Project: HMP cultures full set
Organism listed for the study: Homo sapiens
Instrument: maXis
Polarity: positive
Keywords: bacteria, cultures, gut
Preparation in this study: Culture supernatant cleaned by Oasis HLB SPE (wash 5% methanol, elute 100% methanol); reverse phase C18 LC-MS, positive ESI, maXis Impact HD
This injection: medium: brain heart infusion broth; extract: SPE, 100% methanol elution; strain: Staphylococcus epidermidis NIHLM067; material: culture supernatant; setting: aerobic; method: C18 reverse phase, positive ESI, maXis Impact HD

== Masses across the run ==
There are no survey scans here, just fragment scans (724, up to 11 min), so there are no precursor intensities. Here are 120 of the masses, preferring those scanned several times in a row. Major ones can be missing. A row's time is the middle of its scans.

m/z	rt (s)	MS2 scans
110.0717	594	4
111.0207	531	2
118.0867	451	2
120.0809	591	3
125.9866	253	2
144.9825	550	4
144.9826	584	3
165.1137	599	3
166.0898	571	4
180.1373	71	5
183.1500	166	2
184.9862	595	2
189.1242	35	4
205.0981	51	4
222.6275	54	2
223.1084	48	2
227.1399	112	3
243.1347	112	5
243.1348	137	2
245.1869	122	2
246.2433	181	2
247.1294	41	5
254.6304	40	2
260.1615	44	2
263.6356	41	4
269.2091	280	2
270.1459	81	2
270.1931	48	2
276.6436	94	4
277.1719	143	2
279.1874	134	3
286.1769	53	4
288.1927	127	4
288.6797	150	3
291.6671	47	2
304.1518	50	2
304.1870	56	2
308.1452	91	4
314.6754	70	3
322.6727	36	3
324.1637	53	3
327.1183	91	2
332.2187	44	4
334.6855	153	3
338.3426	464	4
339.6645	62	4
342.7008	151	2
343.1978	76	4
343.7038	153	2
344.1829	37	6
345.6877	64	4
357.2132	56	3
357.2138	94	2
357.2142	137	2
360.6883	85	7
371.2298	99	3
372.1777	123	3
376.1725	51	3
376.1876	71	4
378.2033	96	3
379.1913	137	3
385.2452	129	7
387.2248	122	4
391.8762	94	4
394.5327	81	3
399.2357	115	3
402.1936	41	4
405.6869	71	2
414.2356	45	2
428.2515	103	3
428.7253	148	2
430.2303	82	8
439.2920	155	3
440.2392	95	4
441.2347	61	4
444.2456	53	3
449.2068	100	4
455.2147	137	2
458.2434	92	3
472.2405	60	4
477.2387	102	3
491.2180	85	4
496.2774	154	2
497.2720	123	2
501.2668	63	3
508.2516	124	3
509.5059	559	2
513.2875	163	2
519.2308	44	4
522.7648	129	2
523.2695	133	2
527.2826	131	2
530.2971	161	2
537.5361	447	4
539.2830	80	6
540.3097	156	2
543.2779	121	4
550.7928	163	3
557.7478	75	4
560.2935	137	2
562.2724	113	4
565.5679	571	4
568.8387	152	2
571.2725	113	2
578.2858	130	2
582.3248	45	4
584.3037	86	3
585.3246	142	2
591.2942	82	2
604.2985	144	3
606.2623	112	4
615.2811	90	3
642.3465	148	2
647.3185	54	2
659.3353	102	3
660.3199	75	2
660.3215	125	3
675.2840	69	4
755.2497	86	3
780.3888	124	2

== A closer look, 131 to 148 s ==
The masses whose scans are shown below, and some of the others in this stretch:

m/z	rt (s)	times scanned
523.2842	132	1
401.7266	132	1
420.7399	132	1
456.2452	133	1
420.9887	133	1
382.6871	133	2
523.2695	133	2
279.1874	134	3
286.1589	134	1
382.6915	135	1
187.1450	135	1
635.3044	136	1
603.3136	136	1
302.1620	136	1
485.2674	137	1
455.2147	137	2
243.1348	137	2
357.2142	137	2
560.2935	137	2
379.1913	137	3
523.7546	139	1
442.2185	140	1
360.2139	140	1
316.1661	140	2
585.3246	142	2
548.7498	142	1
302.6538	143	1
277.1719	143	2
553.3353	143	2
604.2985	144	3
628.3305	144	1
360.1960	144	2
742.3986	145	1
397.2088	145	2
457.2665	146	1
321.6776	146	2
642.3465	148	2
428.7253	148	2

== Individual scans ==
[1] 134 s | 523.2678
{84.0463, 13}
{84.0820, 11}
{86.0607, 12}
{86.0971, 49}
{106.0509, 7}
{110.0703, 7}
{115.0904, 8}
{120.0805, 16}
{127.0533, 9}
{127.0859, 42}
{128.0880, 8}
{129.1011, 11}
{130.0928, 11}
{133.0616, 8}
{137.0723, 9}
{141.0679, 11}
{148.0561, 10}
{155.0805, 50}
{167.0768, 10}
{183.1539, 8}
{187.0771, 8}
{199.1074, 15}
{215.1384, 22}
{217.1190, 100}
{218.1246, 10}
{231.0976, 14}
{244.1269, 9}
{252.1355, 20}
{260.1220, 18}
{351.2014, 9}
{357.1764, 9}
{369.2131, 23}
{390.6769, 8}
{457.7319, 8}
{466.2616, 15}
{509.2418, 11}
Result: Fragments with one fitting formula: 120.0805 C8H10N+, 86.0971 C5H12N+, 86.0607 C4H8NO+. Often a marker: 120.0805 (phenylalanine immonium), 86.0971 (leucine or isoleucine immonium); isomers are possible. No formula scored well. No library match.

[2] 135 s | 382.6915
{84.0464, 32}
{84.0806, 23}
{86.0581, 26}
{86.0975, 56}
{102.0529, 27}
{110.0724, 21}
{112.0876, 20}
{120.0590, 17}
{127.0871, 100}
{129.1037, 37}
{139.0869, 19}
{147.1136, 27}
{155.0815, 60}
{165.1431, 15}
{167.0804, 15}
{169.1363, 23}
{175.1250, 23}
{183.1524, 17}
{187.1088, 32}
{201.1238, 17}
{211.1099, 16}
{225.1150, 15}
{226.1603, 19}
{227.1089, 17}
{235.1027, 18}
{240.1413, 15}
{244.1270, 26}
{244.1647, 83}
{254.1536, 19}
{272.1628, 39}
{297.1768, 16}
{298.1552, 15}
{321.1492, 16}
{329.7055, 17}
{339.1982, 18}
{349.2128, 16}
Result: Fragments with one fitting formula: 139.0869 C7H11N2O+, 127.0871 C6H11N2O+, 84.0806 C5H10N+. Often a marker: 84.0806 (lysine or pipecolate immonium); isomers are possible. No formula scored well. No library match.

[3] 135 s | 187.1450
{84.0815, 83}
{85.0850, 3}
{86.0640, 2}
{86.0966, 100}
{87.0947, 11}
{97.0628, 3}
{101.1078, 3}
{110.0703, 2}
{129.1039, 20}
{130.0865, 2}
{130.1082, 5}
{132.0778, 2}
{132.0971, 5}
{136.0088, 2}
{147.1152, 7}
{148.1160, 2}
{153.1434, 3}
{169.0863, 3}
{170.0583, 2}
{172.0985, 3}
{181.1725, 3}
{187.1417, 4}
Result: The ion is C9H19N2O2+. A better scan would help confirm this.
Peak formulas, by exact mass:
- 187.1417 precursor
- 86.0966 C5H12N+ (C4H7NO2 lost)
- 84.0815 C5H10N+ (C4H9NO2 lost)

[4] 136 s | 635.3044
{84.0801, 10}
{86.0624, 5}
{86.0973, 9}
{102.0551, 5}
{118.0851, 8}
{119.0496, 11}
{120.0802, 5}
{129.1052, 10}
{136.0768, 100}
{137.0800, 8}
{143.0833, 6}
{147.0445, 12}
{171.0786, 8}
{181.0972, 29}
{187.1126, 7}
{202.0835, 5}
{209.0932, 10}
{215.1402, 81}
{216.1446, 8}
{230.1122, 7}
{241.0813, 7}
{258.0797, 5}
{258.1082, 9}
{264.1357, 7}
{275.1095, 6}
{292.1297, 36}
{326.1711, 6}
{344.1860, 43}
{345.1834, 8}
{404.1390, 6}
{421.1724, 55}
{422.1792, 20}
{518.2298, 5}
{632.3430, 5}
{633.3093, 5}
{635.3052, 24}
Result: C29H43N6O10+; most likely C29H42N6O10 as [M+H]+. No structure assigned. Class: Carboxylic acids and derivatives.
Structure candidates for C29H42N6O10 [M+H]+, most likely first:
- 23% CC(C)C(NC(=O)C1CCCN1C(=O)C(CCC(=O)O)NC(=O)C(CCC(N)=O)NC(=O)C(N)Cc1ccc(O)cc1)C(=O)O (in silico)
- 77% none of these
Peak formulas, by exact mass:
- 635.3052 precursor
- 422.1792 C21H28NO8+
- 421.1724 C19H25N4O7+
- 404.1390 C14H22N5O9+
- 326.1711 C15H24N3O5+
- 258.1082 C10H16N3O5+
- 230.1122 C9H16N3O4+
- 215.1402 C13H17N3+•
- 209.0932 C13H11N3+•
- 187.1126 C13H15O+
- 181.0972 C9H13N2O2+
- 147.0445 C9H7O2+
- 120.0802 C8H10N+
- 119.0496 C8H7O+
- 118.0851 C5H12NO2+
- 102.0551 C4H8NO2+
- 86.0973 C5H12N+
- 84.0801 C5H10N+

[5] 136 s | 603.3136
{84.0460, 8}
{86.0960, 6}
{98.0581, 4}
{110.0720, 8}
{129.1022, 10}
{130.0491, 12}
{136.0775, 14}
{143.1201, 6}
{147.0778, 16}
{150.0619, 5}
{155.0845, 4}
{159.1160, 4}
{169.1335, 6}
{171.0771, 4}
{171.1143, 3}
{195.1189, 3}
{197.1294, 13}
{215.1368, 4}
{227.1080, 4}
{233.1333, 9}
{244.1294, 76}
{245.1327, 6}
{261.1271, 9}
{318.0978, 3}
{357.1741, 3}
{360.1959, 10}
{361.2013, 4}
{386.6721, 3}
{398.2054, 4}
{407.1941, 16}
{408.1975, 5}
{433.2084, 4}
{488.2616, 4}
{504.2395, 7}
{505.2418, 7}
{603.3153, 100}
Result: Likely CC(C)C(N)C(=O)N1CCCC1C(=O)NC(Cc1ccc(O)cc1)C(=O)N1CCCC1C(=O)NC(CCC(N)=O)C(=O)O or a close isomer (C29H42N6O8, [M+H]+). Class: Polypeptides.
Peak formulas, by exact mass:
- 603.3153 precursor
- 398.2054 C22H28N3O4+
- 360.1959 C24H26NO2+
- 261.1271 C19H17O+
- 244.1294 C10H18N3O4+
- 197.1294 C10H17N2O2+
- 171.0771 C7H11N2O3+
- 169.1335 C9H17N2O+
- 159.1160 C12H15+
- 155.0845 C12H11+
- 147.0778 C8H9N3+•
- 130.0491 C5H8NO3+
- 129.1022 C6H13N2O+
- 86.0960 C5H12N+

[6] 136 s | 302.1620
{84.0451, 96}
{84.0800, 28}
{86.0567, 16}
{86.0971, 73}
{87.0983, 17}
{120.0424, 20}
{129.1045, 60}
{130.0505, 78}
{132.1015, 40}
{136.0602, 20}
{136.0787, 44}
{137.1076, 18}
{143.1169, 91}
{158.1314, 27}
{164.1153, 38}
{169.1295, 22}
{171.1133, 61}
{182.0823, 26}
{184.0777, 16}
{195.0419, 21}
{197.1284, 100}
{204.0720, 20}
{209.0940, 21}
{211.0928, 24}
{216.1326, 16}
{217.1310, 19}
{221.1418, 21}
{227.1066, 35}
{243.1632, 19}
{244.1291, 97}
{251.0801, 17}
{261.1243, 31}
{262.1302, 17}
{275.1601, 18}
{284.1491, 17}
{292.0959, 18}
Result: Neutral losses: H2O to 284.1491. Fragments with one fitting formula: 137.1076 C8H13N2+, 86.0971 C5H12N+, 84.0800 C5H10N+, 84.0451 C4H6NO+. Often a marker: 86.0971 (leucine or isoleucine immonium), 84.0800 (lysine or pipecolate immonium), 84.0451 (glutamate or glutamine fragment); isomers are possible. No formula scored well. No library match.

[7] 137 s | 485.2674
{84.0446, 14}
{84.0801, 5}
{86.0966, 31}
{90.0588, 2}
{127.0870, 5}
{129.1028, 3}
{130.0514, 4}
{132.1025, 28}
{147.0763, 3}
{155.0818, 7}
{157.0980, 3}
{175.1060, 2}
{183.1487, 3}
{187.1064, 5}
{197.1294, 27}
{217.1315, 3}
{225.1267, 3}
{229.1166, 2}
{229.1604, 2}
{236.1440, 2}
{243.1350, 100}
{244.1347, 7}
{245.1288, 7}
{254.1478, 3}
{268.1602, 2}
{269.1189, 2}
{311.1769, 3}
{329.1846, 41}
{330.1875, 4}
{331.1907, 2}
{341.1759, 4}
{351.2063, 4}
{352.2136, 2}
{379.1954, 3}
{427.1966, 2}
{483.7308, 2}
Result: The ion at 243.1350 would be the monomer if this is a proton-bound dimer. Fragments with one fitting formula: 132.1025 C6H14NO2+, 127.0870 C6H11N2O+, 86.0966 C5H12N+, 84.0801 C5H10N+, 84.0446 C4H6NO+. Often a marker: 86.0966 (leucine or isoleucine immonium); isomers are possible. Tentative formulas, best first: C24H41N2O6S+ 0.09. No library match.

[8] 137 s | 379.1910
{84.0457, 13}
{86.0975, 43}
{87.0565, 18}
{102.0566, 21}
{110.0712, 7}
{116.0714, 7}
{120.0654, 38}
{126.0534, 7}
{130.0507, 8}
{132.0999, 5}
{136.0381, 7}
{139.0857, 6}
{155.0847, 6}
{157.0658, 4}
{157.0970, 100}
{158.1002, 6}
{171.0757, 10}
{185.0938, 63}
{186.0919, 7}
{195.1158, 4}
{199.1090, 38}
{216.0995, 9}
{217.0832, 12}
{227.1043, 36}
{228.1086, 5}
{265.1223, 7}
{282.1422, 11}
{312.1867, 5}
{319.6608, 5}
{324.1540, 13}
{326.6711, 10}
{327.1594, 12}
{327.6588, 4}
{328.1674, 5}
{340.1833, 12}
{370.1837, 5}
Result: Fragments with one fitting formula: 155.0847 C12H11+, 120.0654 C4H10NO3+, 116.0714 C5H10NO2+. No formula scored well. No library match.

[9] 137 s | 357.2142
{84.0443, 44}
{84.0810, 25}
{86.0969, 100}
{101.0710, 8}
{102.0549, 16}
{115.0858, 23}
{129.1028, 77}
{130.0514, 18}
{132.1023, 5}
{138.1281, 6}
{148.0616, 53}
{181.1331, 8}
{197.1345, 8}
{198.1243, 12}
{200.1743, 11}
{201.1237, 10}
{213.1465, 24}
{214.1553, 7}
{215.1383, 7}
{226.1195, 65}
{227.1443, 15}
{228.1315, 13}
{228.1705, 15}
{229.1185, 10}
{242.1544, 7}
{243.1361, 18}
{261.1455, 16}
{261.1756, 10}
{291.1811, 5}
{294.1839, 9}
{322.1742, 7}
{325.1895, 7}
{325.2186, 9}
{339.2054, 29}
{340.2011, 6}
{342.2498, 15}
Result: C16H29N4O5+; most likely C16H28N4O5 as [M+H]+. No structure assigned.
Peak formulas, by exact mass:
- 322.1742 C16H24N3O4+ (H2O + NH3 lost)
- 291.1811 C15H23N4O2+
- 261.1455 C11H21N2O5+ (C5H8N2 lost)
- 243.1361 C14H17N3O+•
- 229.1185 C10H17N2O4+ (C6H12N2O lost)
- 228.1705 C11H22N3O2+ (C5H7NO3 lost)
- 215.1383 C10H19N2O3+ (C6H10N2O2 lost)
- 214.1553 C10H20N3O2+ (C6H9NO3 lost)
- 201.1237 C9H17N2O3+ (C7H12N2O2 lost)
- 200.1743 C10H22N3O+ (C6H7NO4 lost)
- 181.1331 C10H17N2O+ (C6H12N2O4 lost)
- 148.0616 C8H8N2O+•
- 138.1281 C9H16N+
- 132.1023 C6H14NO2+
- 130.0514 C8H6N2+•
- 129.1028 C6H13N2O+
- 115.0858 C5H11N2O+
- 102.0549 C4H8NO2+
- 101.0710 C4H9N2O+
- 86.0969 C5H12N+
- 84.0810 C5H10N+
- 84.0443 C4H6NO+

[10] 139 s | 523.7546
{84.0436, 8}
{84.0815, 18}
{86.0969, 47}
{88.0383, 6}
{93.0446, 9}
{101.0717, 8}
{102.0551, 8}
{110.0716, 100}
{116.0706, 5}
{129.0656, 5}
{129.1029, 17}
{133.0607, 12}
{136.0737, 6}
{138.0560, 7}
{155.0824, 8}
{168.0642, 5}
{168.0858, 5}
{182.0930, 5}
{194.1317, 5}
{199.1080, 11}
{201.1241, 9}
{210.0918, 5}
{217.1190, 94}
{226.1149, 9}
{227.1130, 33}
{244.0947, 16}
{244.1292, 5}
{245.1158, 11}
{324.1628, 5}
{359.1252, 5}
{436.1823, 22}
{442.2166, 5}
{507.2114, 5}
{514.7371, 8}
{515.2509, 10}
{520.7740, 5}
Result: Fragments with one fitting formula: 129.1029 C6H13N2O+, 116.0706 C5H10NO2+, 102.0551 C4H8NO2+, 101.0717 C4H9N2O+, 88.0383 C3H6NO2+, 86.0969 C5H12N+, 84.0815 C5H10N+. Often a marker: 86.0969 (leucine or isoleucine immonium), 84.0815 (lysine or pipecolate immonium); isomers are possible. No formula scored well. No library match.

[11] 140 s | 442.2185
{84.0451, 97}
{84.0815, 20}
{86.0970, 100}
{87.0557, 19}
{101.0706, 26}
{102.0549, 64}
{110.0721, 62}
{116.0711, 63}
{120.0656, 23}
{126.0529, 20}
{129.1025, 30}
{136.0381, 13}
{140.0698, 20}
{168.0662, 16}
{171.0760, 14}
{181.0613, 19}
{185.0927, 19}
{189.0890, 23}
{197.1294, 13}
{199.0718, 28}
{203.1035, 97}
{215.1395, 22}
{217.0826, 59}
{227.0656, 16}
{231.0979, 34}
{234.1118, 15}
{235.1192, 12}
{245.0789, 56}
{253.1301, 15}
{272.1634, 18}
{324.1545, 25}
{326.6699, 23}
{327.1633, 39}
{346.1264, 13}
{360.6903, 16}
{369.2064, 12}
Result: Fragments with one fitting formula: 129.1025 C6H13N2O+, 120.0656 C4H10NO3+, 116.0711 C5H10NO2+, 102.0549 C4H8NO2+, 101.0706 C4H9N2O+, 87.0557 C3H7N2O+, 86.0970 C5H12N+, 84.0815 C5H10N+, 84.0451 C4H6NO+. Often a marker: 86.0970 (leucine or isoleucine immonium), 84.0815 (lysine or pipecolate immonium), 84.0451 (glutamate or glutamine fragment); isomers are possible. Tentative formulas, best first: C20H32N3O8+ 0.12. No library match.

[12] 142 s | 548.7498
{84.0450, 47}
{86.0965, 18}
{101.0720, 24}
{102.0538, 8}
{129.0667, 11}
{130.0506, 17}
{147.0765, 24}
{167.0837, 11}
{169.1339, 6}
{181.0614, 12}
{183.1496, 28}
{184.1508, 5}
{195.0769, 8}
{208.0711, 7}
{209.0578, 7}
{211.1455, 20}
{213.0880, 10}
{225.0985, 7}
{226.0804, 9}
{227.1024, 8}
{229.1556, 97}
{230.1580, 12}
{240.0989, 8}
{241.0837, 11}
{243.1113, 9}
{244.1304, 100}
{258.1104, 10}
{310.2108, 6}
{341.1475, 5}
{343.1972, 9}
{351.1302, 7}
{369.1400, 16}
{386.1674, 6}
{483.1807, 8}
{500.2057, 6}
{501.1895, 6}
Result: Fragments with one fitting formula: 169.1339 C9H17N2O+, 102.0538 C4H8NO2+, 86.0965 C5H12N+, 84.0450 C4H6NO+. Often a marker: 86.0965 (leucine or isoleucine immonium), 84.0450 (glutamate or glutamine fragment); isomers are possible. No formula scored well. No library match.

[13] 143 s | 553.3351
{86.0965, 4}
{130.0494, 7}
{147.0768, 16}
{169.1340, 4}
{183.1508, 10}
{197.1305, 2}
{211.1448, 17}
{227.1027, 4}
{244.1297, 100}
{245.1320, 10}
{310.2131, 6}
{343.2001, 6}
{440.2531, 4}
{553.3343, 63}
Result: Tentatively CC(C)CC(N)C(=O)N1CCCC1C(=O)NC(C(=O)N1CCCC1C(=O)NC(CCC(N)=O)C(=O)O)C(C)C or a related isomer (C26H44N6O7, [M+H]+).
Peak formulas, by exact mass:
- 553.3343 precursor
- 440.2531 C25H34N3O4+
- 343.2001 C20H27N2O3+
- 211.1448 C11H19N2O2+
- 147.0768 C5H11N2O3+
- 130.0494 C5H8NO3+

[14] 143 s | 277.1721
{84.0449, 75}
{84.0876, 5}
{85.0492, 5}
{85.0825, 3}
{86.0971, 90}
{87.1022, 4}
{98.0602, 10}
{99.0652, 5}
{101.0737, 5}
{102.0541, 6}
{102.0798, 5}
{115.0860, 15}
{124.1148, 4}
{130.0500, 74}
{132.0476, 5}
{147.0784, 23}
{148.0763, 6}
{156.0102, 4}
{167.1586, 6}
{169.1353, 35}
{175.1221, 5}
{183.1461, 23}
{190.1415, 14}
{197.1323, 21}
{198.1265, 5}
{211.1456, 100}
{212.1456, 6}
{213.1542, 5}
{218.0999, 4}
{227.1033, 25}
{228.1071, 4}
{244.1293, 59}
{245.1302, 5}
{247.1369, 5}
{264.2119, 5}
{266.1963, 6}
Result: Fragments with one fitting formula: 86.0971 C5H12N+. Often a marker: 86.0971 (leucine or isoleucine immonium); isomers are possible. No formula scored well. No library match.

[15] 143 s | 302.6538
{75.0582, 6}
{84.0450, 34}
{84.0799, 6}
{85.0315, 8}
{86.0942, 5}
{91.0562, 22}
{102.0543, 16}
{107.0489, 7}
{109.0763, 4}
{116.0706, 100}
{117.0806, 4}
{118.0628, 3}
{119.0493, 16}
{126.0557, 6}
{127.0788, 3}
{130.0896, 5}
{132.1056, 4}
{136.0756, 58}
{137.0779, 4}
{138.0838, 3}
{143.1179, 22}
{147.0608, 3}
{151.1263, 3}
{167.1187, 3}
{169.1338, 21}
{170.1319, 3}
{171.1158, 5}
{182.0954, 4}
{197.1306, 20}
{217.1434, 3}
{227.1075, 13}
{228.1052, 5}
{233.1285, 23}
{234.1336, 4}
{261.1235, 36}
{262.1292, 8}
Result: Fragments with one fitting formula: 102.0543 C4H8NO2+, 84.0799 C5H10N+, 84.0450 C4H6NO+. Often a marker: 84.0450 (glutamate or glutamine fragment); isomers are possible. No formula scored well. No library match.

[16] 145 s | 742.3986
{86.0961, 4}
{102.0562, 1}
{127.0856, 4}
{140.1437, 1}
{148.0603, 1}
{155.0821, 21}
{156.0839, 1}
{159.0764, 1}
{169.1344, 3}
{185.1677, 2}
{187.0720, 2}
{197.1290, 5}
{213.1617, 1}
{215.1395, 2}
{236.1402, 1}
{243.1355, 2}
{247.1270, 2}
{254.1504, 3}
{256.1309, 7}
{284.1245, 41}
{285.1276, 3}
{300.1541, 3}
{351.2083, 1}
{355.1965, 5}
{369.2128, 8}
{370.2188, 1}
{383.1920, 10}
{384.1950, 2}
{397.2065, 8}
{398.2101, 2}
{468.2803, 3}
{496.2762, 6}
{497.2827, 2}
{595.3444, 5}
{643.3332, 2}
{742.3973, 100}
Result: Tentatively CCC(C)C(NC(=O)C(CCC(=O)O)NC(=O)CNC(=O)C1CCCN1C(=O)C(N)C(C)C)C(=O)NC(C(=O)NC(CCC(=O)O)C(=O)O)C(C)C or a related isomer (C33H55N7O12, [M+H]+).
Peak formulas, by exact mass:
- 742.3973 precursor
- 247.1270 C10H19N2O5+
- 215.1395 C10H19N2O3+
- 197.1290 C10H17N2O2+
- 155.0821 C7H11N2O2+
- 127.0856 C6H11N2O+
- 86.0961 C5H12N+

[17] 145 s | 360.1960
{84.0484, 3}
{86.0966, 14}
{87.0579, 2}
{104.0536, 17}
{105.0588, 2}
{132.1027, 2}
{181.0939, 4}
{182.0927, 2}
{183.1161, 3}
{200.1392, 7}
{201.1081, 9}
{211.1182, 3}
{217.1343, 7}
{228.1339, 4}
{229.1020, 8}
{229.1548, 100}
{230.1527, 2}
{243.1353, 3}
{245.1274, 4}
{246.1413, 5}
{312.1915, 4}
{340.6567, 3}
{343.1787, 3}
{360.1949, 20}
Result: C16H30N3O4S+; most likely C16H29N3O4S as [M+H]+. No structure assigned.
Structure candidates for C16H29N3O4S [M+H]+, most likely first:
- 26% Met-Pro-Ile, CCC(C)C(NC(=O)C1CCCN1C(=O)C(N)CCSC)C(=O)O
- 21% Met-Pro-Leu, CSCCC(N)C(=O)N1CCCC1C(=O)NC(CC(C)C)C(=O)O
- 53% none of these
Peak formulas, by exact mass:
- 360.1949 precursor
- 312.1915 C15H26N3O4+ (CH4S lost)
- 229.1548 C11H21N2O3+ (C5H9NOS lost)
- 228.1339 C10H18N3O3+ (C6H12OS lost)
- 217.1343 C13H17N2O+
- 200.1392 C9H18N3O2+ (C7H12O2S lost)
- 104.0536 C4H10NS+
- 86.0966 C5H12N+

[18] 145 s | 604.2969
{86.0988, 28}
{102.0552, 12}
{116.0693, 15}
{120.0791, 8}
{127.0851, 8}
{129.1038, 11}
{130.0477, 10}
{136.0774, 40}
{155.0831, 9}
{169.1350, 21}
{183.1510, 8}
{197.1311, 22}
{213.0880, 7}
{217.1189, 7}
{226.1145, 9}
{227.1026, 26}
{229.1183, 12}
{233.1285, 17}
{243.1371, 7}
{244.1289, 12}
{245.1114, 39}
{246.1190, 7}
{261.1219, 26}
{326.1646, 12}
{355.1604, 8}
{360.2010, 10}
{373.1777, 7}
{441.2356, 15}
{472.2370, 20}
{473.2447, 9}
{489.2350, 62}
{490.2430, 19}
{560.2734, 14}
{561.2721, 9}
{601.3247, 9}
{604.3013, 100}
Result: Fragments with one fitting formula: 116.0693 C5H10NO2+, 102.0552 C4H8NO2+. No formula scored well. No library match.

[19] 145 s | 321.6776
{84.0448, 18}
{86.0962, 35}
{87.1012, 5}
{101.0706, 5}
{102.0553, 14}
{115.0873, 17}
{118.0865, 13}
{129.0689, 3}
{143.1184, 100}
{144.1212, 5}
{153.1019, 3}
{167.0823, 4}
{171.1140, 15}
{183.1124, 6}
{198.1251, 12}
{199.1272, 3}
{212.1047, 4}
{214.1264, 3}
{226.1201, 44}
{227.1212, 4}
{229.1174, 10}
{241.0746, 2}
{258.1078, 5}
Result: Fragments with one fitting formula: 118.0865 C5H12NO2+, 115.0873 C5H11N2O+, 102.0553 C4H8NO2+, 86.0962 C5H12N+, 84.0448 C4H6NO+. Often a marker: 86.0962 (leucine or isoleucine immonium), 84.0448 (glutamate or glutamine fragment); isomers are possible. No formula scored well. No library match.

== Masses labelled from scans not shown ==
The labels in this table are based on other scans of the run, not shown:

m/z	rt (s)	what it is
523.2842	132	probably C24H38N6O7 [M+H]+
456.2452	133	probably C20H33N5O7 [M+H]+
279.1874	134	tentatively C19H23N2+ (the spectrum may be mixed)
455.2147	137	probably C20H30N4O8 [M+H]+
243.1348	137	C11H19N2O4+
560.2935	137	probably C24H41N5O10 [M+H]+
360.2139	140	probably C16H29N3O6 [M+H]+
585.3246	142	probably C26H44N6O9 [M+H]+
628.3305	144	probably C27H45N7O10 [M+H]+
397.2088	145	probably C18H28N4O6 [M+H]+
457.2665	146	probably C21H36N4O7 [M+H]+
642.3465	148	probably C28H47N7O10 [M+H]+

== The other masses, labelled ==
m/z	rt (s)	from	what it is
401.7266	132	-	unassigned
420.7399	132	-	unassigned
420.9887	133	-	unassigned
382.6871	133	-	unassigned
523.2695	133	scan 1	unassigned
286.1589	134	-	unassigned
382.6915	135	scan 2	unassigned
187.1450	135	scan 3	probably C9H19N2O2+
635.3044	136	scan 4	probably C29H42N6O10 [M+H]+
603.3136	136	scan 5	likely CC(C)C(N)C(=O)N1CCCC1C(=O)NC(Cc1ccc(O)cc1)C(=O)N1CCCC1C(=O)NC(CCC(N)=O)C(=O)O or an isomer, C29H42N6O8 [M+H]+
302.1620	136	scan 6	unassigned
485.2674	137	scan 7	unassigned
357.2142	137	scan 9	probably C16H28N4O5 [M+H]+
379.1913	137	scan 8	unassigned
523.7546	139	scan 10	unassigned
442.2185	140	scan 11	unassigned
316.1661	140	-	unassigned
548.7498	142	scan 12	unassigned
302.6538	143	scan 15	unassigned
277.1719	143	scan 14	unassigned
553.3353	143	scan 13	tentatively CC(C)CC(N)C(=O)N1CCCC1C(=O)NC(C(=O)N1CCCC1C(=O)NC(CCC(N)=O)C(=O)O)C(C)C or an isomer, C26H44N6O7 [M+H]+
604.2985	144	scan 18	unassigned
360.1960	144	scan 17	probably C16H29N3O4S [M+H]+
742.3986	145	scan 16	tentatively CCC(C)C(NC(=O)C(CCC(=O)O)NC(=O)CNC(=O)C1CCCN1C(=O)C(N)C(C)C)C(=O)NC(C(=O)NC(CCC(=O)O)C(=O)O)C(C)C or an isomer, C33H55N7O12 [M+H]+
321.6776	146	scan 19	unassigned
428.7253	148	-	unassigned